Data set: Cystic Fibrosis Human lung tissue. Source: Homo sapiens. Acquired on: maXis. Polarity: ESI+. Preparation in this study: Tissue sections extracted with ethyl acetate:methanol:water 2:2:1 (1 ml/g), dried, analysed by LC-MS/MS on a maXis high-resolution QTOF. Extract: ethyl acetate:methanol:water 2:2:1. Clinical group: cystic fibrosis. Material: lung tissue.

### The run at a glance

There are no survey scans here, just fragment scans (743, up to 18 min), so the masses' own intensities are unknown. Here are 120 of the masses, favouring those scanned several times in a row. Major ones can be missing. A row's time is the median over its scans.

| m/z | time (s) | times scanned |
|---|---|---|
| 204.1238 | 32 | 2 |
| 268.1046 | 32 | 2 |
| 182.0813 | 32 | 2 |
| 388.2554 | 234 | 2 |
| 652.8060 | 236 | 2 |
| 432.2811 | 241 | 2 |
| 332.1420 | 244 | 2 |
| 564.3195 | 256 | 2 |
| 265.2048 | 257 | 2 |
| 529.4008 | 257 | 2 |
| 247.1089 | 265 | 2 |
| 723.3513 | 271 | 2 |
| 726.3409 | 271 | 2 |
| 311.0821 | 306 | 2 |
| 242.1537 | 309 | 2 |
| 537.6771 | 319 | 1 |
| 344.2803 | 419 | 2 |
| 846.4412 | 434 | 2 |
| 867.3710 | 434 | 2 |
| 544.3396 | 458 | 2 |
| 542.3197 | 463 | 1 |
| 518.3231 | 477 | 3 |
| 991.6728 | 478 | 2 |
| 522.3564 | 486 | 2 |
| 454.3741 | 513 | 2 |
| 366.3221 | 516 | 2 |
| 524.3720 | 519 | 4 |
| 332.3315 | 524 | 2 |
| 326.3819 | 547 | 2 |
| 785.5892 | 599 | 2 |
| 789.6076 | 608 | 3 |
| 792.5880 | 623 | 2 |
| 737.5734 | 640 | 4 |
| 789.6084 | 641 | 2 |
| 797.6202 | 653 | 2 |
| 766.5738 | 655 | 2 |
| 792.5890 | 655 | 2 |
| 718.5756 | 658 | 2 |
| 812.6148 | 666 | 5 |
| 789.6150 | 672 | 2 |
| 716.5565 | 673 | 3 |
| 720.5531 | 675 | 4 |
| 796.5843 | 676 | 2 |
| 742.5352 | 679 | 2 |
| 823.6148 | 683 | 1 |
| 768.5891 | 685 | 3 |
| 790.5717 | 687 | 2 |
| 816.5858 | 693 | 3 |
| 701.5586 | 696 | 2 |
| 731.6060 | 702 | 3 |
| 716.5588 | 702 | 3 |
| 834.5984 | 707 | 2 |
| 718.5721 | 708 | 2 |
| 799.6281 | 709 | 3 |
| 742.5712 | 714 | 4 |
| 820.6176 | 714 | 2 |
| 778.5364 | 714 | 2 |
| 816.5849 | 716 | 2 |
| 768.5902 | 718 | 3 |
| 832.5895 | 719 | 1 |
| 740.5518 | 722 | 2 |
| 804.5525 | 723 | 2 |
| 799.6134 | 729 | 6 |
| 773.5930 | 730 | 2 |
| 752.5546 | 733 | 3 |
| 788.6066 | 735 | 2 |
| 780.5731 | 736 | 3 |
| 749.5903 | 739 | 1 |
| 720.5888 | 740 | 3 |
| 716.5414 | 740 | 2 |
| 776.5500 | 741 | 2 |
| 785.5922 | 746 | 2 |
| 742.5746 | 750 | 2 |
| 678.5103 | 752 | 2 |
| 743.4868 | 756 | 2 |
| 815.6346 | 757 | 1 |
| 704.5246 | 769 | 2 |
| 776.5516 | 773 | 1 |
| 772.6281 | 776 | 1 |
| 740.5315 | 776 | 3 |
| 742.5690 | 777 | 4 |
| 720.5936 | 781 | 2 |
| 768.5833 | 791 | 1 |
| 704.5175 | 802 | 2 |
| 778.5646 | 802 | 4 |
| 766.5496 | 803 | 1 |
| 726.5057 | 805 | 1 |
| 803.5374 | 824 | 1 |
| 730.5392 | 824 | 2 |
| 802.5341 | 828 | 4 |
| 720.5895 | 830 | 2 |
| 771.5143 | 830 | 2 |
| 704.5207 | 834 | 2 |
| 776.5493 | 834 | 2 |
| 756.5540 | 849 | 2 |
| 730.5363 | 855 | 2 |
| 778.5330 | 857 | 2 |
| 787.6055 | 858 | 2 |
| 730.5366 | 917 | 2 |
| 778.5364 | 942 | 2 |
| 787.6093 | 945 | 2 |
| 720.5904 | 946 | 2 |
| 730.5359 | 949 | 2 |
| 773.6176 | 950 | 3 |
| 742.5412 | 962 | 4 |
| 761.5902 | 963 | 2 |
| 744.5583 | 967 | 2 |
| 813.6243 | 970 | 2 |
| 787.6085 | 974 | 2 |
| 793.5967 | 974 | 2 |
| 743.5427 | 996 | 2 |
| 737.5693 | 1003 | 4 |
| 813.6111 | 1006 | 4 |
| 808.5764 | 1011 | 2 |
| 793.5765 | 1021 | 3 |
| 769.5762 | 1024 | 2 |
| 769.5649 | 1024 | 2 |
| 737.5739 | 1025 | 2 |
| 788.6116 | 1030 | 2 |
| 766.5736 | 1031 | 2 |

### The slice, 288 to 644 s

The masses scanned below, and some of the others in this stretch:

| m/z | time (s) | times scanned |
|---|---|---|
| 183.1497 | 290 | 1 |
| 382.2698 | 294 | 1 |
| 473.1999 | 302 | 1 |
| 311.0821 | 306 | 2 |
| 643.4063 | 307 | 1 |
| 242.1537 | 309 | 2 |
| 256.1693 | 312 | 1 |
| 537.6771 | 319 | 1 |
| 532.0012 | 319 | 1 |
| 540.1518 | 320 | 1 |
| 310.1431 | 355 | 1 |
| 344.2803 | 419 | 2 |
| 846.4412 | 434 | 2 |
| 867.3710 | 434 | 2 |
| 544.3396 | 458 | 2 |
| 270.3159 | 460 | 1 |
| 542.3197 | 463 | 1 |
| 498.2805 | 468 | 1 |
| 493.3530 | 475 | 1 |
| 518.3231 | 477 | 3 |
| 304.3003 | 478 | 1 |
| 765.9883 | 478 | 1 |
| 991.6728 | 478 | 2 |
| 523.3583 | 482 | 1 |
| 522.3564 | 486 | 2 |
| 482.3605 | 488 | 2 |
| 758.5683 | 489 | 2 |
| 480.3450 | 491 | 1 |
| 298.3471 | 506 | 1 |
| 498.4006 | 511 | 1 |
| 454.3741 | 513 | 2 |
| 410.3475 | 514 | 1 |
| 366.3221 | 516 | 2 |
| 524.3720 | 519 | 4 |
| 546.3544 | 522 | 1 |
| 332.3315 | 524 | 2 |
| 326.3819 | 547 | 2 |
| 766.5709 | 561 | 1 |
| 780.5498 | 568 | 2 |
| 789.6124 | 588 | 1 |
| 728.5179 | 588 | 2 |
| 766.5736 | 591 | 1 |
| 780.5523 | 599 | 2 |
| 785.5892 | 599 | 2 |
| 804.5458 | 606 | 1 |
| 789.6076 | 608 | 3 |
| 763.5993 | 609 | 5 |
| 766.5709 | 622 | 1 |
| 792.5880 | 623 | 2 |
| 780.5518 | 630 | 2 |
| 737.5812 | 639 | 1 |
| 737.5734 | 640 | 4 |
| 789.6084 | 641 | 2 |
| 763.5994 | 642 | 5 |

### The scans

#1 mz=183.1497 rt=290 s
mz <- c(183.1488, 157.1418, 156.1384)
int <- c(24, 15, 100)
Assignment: Ion formula C10H19N2O+; adduct and structure open. Confidence 0.97.
Annotated peaks: 183.1488 C10H19N2O+ precursor; 156.1384 C9H18NO+ (HCN lost)

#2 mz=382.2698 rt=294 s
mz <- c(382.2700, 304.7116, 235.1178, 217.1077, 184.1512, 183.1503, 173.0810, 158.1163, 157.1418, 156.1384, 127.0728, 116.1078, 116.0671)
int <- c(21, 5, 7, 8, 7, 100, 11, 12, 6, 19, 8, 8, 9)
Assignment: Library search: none. Formula candidates: C20H36N3O4+ 0.42.

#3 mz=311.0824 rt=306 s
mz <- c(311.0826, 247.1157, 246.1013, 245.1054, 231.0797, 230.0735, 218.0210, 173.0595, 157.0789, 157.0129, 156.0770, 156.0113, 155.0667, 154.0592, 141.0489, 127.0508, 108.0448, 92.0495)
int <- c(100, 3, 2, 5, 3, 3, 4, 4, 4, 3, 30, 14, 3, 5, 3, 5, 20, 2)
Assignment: Likely Sulfadimethoxine, COc1cc(NS(=O)(=O)c2ccc(N)cc2)nc(OC)n1 (C12H14N4O4S, [M+H]+). Confidence 0.77. Likely class: Benzene and substituted derivatives.
Candidates for C12H14N4O4S [M+H]+, with the chance of each: Sulfadimethoxine, COc1cc(NS(=O)(=O)c2ccc(N)cc2)nc(OC)n1, p=0.77; sulphamoprine, COc1cc(OC)nc(NS(=O)(=O)c2ccc(N)cc2)n1, p=0.09; Sulfadoxine, COc1ncnc(NS(=O)(=O)c2ccc(N)cc2)c1OC, p=0.05; something else, p=0.09
Annotated peaks: 311.0826 C12H15N4O4S+ precursor; 245.1054 C12H13N4O2+ (H2O2S lost); 156.0770 C6H10N3O2+; 156.0113 C6H6NO2S+; 141.0489 C6H9N2S+; 127.0508 C5H7N2O2+; 108.0448 C6H6NO+; 92.0495 C6H6N+

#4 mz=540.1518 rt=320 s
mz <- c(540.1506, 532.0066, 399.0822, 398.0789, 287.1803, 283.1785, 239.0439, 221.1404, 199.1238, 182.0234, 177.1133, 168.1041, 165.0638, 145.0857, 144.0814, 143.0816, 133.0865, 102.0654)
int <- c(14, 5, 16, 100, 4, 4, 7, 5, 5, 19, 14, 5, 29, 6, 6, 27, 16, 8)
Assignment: Likely piperacillin, CCN1CCN(C(=O)NC(C(=O)NC2C(=O)N3C2SC(C)(C)C3C(=O)O)c2ccccc2)C(=O)C1=O or a close isomer (C23H27N5O7S, [M+Na]+). Confidence 0.83. Likely class: Carboxylic acids and derivatives.
Annotated peaks: 540.1506 C23H27N5NaO7S+ precursor; 168.1041 C9H14NO2+; 144.0814 C10H10N+; 133.0865 C6H13O3+; 102.0654 C3H8N3O+

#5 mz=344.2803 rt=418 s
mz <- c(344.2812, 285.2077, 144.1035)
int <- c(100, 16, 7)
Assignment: Tentative composition C19H38NO4+. Confidence 0.90. Likely class: Fatty Acyls. This scan alone may not settle the call.
Annotated peaks: 344.2812 C19H38NO4+ precursor; 285.2077 C16H29O4+ (C3H9N lost); 144.1035 C7H14NO2+

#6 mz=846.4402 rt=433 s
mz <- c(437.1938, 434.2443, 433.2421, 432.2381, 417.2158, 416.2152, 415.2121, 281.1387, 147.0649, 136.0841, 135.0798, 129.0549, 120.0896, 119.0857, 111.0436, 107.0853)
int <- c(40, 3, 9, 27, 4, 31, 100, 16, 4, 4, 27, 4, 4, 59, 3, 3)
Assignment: Tentative composition C48H64NO12+. This ion alone may not settle the call. Confidence 0.66.
Annotated peaks: 432.2381 C24H34NO6+; 415.2121 C24H31O6+; 281.1387 C15H21O5+; 135.0798 C9H11O+; 119.0857 C9H11+

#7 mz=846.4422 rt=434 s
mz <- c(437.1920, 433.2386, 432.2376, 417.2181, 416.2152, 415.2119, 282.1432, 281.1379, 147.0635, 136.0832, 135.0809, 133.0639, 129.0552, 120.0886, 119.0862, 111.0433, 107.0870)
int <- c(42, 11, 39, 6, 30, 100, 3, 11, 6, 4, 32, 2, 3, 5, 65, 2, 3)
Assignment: Tentative composition C48H64NO12+. This ion alone may not settle the call. Confidence 0.55.
Annotated peaks: 415.2119 C24H31O6+; 281.1379 C15H21O5+; 135.0809 C9H11O+; 119.0862 C9H11+

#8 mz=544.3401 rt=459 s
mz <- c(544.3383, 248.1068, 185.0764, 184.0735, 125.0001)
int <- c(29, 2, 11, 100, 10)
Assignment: A weak lead: LPC 20:4, C28H50NO7P, [M+H]+. Confidence 0.52.

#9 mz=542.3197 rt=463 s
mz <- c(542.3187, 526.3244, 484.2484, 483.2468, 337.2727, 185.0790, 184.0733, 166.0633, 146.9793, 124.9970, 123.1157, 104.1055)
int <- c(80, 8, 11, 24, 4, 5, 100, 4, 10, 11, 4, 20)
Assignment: Tentative composition C26H50NNaO7P+. Confidence 0.87. Likely class: Glycerophospholipids.
Annotated peaks: 542.3187 C26H50NNaO7P+ precursor; 483.2468 C23H41NaO7P+ (C3H9N lost); 104.1055 C5H14NO+

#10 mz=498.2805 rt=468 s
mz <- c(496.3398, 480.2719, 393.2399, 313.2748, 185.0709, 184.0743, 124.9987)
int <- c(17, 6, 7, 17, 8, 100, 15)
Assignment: A weak lead: LPS 16:0, C22H44NO9P, [M+H]+. Confidence 0.65.
Annotated peaks: 480.2719 C22H43NO8P+ (H2O lost); 393.2399 C19H38O6P+; 313.2748 C19H37O3+

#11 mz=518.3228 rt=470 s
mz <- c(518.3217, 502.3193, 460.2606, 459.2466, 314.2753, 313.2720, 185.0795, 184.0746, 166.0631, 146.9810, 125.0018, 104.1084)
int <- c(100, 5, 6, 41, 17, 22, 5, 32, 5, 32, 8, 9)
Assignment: A weak lead: LPC 16:0, C24H50NO7P, [M+Na]+. Confidence 0.69.
Annotated peaks: 518.3217 C24H50NNaO7P+ precursor; 459.2466 C21H41NaO7P+ (C3H9N lost); 313.2720 C19H37O3+; 146.9810 C2H5NaO4P+; 104.1084 C5H14NO+

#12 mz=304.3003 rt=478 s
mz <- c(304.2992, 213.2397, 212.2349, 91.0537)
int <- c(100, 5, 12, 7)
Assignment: Ion formula C21H38N+; adduct and structure open. This scan alone may not settle the call.

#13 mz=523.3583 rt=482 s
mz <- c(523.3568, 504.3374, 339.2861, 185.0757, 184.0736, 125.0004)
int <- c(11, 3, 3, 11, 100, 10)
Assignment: Ion formula C26H53NO7P+; adduct and structure open. Confidence 0.96. Likely class: Glycerophospholipids. The selected precursor is its M+1 isotope peak.

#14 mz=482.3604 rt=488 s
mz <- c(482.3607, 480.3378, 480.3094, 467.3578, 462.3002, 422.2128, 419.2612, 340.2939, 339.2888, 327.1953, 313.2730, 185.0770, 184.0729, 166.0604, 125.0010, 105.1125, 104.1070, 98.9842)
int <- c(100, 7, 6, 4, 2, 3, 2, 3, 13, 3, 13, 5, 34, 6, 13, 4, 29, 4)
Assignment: Likely the lipid LPC O-16:0 (C24H52NO6P, [M+H]+). Confidence 0.73.
Annotated peaks: 482.3607 C24H53NO6P+ precursor; 339.2888 C21H39O3+; 327.1953 C14H32O6P+; 313.2730 C19H37O3+; 104.1070 C5H14NO+; 98.9842 H4O4P+

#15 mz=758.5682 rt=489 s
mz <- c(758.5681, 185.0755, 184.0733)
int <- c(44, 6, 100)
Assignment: Likely the lipid PC 34:2 (C42H80NO8P, [M+H]+). Confidence 0.70.

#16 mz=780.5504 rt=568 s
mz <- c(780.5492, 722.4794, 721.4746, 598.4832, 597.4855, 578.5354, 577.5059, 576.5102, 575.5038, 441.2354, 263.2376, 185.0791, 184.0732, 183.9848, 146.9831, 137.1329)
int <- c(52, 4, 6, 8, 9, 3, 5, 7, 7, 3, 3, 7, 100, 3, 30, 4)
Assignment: Tentative composition C42H80NNaO8P+. Confidence 0.62. Likely class: Glycerophospholipids.
Annotated peaks: 780.5492 C42H80NNaO8P+ precursor; 721.4746 C39H71NaO8P+ (C3H9N lost); 137.1329 C10H17+

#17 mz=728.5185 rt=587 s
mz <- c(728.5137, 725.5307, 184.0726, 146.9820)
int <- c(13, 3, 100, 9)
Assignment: Ion C40H75NO8P+, likely [M+H]+ of C40H74NO8P; structure open. Confidence 0.82.

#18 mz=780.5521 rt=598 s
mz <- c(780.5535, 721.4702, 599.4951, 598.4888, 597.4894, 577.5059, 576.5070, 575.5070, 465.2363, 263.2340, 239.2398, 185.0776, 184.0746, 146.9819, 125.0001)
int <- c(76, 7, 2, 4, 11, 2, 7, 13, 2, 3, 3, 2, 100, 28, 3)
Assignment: Tentative composition C42H80NNaO8P+. Confidence 0.62. Likely class: Glycerophospholipids.
Annotated peaks: 780.5535 C42H80NNaO8P+ precursor; 146.9819 C2H5NaO4P+

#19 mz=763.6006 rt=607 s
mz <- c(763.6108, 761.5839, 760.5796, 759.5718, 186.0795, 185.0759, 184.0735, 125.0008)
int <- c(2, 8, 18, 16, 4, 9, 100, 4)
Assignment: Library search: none. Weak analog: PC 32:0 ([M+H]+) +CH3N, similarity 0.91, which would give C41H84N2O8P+. No confident formula.

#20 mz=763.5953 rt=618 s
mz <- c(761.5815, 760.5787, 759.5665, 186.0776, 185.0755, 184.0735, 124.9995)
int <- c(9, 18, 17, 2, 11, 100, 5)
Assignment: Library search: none. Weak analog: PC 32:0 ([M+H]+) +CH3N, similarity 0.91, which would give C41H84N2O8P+. No confident formula.

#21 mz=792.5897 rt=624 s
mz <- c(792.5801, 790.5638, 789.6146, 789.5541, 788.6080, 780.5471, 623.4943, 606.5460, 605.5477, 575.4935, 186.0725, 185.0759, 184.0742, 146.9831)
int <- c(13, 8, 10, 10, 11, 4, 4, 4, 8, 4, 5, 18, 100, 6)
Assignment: Ion C46H83NO7P+, likely [M+H]+ of C46H82NO7P; structure open. Confidence 0.83. Likely class: Glycerophospholipids. This scan alone may not settle the call.
Annotated peaks: 606.5460 C38H72NO4+; 146.9831 C4H4O4P+

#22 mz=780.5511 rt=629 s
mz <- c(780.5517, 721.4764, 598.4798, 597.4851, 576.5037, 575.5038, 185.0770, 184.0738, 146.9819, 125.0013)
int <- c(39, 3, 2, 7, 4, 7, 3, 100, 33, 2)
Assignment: Tentative composition C42H80NNaO8P+. Confidence 0.62. Likely class: Glycerophospholipids.
Annotated peaks: 780.5517 C42H80NNaO8P+ precursor; 146.9819 C2H5NaO4P+

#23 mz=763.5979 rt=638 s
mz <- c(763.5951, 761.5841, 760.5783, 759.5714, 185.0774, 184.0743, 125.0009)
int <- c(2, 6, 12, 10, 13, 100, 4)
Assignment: Tentative composition C41H84N2O8P+. This ion alone may not settle the call. Confidence 0.66.

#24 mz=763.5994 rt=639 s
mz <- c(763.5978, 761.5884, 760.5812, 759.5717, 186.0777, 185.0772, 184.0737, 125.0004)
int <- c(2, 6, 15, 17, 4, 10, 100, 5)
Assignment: Tentative composition C41H84N2O8P+. This ion alone may not settle the call. Confidence 0.76.

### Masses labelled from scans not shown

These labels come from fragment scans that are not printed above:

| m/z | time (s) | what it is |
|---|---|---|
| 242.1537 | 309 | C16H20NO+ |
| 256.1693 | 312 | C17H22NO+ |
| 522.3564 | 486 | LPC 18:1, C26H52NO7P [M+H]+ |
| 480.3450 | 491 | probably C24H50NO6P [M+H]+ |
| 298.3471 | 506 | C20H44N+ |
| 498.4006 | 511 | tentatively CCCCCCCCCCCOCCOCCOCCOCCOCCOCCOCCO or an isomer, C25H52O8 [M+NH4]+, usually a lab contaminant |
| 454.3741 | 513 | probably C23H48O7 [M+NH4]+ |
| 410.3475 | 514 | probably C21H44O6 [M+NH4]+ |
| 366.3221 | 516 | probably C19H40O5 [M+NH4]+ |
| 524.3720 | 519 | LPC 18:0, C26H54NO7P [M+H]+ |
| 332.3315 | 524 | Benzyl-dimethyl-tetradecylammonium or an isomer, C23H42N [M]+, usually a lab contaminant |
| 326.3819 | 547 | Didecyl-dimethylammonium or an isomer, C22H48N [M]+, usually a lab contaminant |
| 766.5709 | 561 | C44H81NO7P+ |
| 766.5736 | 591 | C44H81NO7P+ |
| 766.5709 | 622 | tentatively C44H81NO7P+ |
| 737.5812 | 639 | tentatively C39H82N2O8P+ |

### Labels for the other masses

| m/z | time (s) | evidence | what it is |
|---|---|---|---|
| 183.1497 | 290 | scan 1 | C10H19N2O+ |
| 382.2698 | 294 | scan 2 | no label |
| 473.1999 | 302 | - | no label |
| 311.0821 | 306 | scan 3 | likely Sulfadimethoxine, C12H14N4O4S [M+H]+, often an added standard |
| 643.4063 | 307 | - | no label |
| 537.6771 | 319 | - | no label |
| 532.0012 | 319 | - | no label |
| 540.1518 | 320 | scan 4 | likely piperacillin or an isomer, C23H27N5O7S [M+Na]+ |
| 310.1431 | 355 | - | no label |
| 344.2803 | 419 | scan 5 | tentatively C19H38NO4+ |
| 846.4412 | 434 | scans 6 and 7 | tentatively C48H64NO12+ |
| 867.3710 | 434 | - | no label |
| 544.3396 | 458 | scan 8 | tentatively LPC 20:4, C28H50NO7P [M+H]+ |
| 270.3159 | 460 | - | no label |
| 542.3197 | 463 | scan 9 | tentatively C26H50NNaO7P+ |
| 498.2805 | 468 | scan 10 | tentatively LPS 16:0, C22H44NO9P [M+H]+ |
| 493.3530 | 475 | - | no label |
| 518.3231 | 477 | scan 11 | tentatively LPC 16:0, C24H50NO7P [M+Na]+ |
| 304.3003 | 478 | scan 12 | probably C21H38N+ |
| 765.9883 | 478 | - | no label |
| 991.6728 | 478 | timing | probably [2M+H]+ of the molecule that gives 518.3231 (tentatively LPC 16:0) |
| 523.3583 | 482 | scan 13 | perhaps an isotope peak of C26H53NO7P+ |
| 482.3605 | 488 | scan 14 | likely LPC O-16:0, C24H52NO6P [M+H]+ |
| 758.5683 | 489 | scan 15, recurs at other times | likely PC 34:2, C42H80NO8P [M+H]+ (perhaps background, or a peak's tail) |
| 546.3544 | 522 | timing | probably [M+Na]+ of the molecule that gives 524.3720 (LPC 18:0) |
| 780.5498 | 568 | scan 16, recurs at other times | tentatively C42H80NNaO8P+ (perhaps background, or a peak's tail) |
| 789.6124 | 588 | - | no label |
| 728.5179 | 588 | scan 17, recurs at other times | probably C40H74NO8P [M+H]+ (perhaps background, or a peak's tail) |
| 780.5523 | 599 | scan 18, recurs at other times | tentatively C42H80NNaO8P+ (perhaps background, or a peak's tail) |
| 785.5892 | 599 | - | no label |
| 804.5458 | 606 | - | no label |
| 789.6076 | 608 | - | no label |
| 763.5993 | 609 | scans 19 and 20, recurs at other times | no label (perhaps background, or a peak's tail) |
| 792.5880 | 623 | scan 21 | probably C46H82NO7P [M+H]+ |
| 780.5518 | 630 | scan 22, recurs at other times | tentatively C42H80NNaO8P+ (perhaps background, or a peak's tail) |
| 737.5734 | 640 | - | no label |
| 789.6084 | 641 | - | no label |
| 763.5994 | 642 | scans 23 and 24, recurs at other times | tentatively C41H84N2O8P+ (perhaps background, or a peak's tail) |

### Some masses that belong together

- At 477 s, 2 masses probably come from one molecule, tentatively LPC 16:0 (C24H50NO7P): 518.3231 [M+Na]+ and 991.6728 [2M+H]+.
- At 519 s, 2 masses probably come from one molecule, LPC 18:0 (C26H54NO7P): 524.3720 [M+H]+ and 546.3544 [M+Na]+.